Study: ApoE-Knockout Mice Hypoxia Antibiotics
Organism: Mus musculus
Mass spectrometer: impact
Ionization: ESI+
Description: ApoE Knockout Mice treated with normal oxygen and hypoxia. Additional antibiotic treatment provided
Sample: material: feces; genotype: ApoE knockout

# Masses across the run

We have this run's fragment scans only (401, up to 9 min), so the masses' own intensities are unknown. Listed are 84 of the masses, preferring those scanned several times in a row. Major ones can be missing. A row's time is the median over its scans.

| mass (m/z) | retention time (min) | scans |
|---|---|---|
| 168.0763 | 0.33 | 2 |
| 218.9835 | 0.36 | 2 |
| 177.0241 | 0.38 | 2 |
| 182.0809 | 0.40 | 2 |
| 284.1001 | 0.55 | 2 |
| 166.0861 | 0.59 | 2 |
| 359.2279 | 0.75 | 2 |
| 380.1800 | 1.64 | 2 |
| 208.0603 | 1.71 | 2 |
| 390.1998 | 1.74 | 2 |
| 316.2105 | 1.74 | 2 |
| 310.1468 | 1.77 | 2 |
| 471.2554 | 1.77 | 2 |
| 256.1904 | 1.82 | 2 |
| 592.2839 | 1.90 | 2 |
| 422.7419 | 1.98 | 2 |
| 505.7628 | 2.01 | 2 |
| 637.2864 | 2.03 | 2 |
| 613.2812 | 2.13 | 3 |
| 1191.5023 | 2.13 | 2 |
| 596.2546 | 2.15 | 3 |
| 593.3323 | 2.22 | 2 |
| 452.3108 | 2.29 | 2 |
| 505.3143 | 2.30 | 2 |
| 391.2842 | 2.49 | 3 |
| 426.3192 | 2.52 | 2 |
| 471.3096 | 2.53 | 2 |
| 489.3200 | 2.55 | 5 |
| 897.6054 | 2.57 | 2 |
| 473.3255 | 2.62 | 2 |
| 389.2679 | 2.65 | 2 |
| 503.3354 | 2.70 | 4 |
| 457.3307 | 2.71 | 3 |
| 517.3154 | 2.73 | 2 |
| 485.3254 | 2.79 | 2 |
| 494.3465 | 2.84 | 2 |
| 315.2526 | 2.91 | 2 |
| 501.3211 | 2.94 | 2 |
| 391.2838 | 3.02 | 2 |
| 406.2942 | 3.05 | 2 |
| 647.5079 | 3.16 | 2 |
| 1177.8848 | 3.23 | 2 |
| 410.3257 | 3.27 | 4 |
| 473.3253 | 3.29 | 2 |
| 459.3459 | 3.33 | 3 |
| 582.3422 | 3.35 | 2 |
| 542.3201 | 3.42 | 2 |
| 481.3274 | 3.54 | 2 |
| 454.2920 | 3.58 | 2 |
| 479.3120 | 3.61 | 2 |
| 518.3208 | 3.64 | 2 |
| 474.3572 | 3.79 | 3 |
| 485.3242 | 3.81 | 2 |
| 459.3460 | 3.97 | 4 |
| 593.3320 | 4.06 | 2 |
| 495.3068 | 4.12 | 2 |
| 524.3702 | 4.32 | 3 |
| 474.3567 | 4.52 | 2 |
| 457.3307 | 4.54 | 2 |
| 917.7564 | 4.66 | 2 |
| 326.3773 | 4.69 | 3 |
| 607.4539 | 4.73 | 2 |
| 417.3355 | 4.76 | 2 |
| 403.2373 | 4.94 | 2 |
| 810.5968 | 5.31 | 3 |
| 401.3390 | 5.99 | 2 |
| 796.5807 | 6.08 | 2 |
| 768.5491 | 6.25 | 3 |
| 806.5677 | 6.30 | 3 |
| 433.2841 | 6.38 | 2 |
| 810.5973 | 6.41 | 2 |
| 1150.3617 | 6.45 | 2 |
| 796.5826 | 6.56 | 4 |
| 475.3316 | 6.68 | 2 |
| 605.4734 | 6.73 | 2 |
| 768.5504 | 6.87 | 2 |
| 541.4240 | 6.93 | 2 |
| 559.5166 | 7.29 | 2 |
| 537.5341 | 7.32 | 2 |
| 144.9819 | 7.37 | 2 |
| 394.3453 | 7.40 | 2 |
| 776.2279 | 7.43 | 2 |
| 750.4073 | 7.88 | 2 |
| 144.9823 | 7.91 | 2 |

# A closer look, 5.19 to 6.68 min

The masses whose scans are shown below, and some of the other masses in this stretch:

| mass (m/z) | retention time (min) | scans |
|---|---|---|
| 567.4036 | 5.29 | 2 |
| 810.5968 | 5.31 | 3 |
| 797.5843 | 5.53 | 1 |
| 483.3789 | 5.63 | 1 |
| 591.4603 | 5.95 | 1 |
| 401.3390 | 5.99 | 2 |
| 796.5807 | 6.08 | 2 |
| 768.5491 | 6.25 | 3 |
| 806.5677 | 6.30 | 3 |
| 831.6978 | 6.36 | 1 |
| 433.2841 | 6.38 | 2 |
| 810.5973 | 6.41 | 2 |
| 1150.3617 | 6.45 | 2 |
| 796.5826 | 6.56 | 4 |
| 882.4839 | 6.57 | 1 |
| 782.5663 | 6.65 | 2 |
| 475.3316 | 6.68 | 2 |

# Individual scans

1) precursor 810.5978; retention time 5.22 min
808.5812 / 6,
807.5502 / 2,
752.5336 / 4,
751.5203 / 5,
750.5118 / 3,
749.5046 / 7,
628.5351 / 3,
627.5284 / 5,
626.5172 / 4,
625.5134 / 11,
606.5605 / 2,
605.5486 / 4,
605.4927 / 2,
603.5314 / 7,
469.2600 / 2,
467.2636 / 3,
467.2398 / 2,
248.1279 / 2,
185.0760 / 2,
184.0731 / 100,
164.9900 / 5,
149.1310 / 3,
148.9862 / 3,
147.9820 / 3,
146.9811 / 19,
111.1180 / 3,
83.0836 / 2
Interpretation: Ion C46H85NO8P+, likely [M+H]+ of C46H84NO8P; structure open. Confidence 0.94.
Annotated peaks:
- 184.0731 = C5H15NO4P+
- 603.5314 = C39H71O4+
- 605.5486 = C39H73O4+
- 625.5134 = C34H74O7P+

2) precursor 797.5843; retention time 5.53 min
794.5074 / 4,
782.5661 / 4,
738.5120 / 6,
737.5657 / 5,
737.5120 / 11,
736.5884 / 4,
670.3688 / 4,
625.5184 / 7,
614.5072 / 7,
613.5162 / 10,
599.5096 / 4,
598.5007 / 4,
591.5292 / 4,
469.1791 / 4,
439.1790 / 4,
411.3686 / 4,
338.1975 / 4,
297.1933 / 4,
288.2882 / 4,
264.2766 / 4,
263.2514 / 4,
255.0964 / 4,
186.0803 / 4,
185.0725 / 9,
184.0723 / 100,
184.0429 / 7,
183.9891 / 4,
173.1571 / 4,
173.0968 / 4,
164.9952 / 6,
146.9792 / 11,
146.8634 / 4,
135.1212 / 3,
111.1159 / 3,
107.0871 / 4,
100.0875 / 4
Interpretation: Best ion formula, uncertain: C45H83NO8P+.

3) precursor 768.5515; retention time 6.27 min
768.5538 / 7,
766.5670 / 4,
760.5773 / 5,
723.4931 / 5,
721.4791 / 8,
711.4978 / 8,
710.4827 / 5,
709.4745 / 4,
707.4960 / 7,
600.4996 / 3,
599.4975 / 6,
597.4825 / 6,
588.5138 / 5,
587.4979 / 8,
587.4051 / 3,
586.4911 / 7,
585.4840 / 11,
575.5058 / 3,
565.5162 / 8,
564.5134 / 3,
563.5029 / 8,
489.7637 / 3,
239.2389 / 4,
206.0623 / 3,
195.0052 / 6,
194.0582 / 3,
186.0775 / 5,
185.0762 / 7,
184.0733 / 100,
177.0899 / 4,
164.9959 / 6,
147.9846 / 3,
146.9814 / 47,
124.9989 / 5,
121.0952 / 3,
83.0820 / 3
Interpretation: Best ion formula, uncertain: C43H79NO8P+.
Annotated peaks:
- 124.9989 = C2H6O4P+
- 184.0733 = C5H15NO4P+
- 195.0052 = C5H8O6P+
- 563.5029 = C36H67O4+
- 565.5162 = C36H69O4+
- 585.4840 = C38H65O4+
- 597.4825 = C32H70O7P+
- 711.4978 = C40H72O8P+
- 723.4931 = C41H72O8P+
- 768.5538 = C43H79NO8P+ precursor

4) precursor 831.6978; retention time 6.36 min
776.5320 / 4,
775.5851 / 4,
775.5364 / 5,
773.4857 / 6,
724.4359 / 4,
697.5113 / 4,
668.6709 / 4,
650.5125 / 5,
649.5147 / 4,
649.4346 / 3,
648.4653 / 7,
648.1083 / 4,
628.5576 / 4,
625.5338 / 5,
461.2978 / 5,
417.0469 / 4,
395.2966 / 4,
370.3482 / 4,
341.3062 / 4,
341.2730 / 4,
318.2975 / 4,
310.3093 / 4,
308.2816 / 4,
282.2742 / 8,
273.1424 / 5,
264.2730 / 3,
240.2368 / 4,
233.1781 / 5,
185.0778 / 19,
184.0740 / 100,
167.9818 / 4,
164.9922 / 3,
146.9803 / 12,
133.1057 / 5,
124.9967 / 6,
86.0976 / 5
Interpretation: Probably SM 42:1;O3, C47H95N2O7P, as [M+H]+. This scan alone may not settle the call. Confidence 0.70.
Annotated peaks:
- 184.0740 = C5H15NO4P+
- 310.3093 = C20H40NO+
- 370.3482 = C26H44N+
- 395.2966 = C27H39O2+
- 625.5338 = C38H74O4P+
- 650.5125 = C35H73NO7P+

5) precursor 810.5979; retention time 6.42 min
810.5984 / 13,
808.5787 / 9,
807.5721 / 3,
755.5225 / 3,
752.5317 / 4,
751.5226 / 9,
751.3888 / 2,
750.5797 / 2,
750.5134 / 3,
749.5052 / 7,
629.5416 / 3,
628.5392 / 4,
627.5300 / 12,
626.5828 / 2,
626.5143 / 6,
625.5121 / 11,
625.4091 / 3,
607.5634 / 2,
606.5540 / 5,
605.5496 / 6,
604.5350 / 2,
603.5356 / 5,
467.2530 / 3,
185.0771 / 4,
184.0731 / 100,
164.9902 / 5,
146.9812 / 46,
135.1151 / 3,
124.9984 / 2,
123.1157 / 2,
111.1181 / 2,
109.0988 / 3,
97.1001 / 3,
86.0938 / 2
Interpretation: Ion C46H85NO8P+, likely [M+H]+ of C46H84NO8P; structure open. Confidence 0.95.
Annotated peaks:
- 184.0731 = C5H15NO4P+
- 603.5356 = C39H71O4+
- 605.5496 = C39H73O4+
- 751.5226 = C43H76O8P+
- 810.5984 = C46H85NO8P+ precursor

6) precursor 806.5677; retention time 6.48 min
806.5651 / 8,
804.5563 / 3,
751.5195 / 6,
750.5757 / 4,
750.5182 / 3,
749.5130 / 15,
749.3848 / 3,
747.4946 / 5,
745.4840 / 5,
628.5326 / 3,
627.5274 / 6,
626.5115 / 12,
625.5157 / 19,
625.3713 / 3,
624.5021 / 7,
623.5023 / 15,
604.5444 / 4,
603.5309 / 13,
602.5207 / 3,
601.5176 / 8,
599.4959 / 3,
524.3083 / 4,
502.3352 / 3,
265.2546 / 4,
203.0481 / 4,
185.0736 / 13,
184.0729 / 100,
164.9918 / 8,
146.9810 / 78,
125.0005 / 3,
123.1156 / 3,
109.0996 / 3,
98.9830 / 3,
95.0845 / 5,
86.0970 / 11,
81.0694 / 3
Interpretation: Ion C46H81NO8P+, likely [M+H]+ of C46H80NO8P; structure open. Confidence 0.90.
Annotated peaks:
- 86.0970 = C5H12N+
- 95.0845 = C7H11+
- 184.0729 = C5H15NO4P+
- 601.5176 = C39H69O4+
- 603.5309 = C39H71O4+
- 747.4946 = C43H72O8P+
- 749.5130 = C43H74O8P+
- 806.5651 = C46H81NO8P+ precursor

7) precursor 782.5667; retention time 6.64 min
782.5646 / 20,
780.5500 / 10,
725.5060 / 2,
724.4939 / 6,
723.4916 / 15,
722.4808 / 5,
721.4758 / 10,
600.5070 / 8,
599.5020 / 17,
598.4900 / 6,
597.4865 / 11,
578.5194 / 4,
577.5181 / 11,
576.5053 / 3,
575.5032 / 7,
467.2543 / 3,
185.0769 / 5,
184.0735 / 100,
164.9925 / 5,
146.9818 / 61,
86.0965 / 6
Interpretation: The ion is C42H82NNaO8P+. Confidence 0.97.
Annotated peaks:
- 86.0965 = C5H12N+
- 146.9818 = C2H5NaO4P+
- 164.9925 = C2H7NaO5P+
- 598.4900 = C33H70NNaO4P+
- 723.4916 = C39H73NaO8P+
- 782.5646 = C42H82NNaO8P+ precursor

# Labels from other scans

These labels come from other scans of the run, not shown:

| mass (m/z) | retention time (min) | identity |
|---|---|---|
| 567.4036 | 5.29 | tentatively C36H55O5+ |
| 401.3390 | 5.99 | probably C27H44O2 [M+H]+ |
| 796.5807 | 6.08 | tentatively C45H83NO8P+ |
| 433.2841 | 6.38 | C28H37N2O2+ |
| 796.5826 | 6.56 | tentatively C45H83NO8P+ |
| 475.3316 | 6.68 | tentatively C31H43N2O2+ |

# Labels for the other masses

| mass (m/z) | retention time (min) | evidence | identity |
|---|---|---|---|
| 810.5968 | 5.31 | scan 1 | probably C46H84NO8P [M+H]+ |
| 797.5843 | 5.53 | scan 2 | perhaps an isotope peak of C45H83NO8P+ |
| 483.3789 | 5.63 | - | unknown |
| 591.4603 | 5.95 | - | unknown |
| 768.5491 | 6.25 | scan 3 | tentatively C43H79NO8P+ |
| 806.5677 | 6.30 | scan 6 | probably C46H80NO8P [M+H]+ |
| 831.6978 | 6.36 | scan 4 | likely SM 42:1;O3, C47H95N2O7P [M+H]+ |
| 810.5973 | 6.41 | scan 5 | probably C46H84NO8P [M+H]+ |
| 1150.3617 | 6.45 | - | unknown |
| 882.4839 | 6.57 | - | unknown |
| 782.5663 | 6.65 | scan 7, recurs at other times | C42H82NNaO8P+ (perhaps background, or a peak's tail) |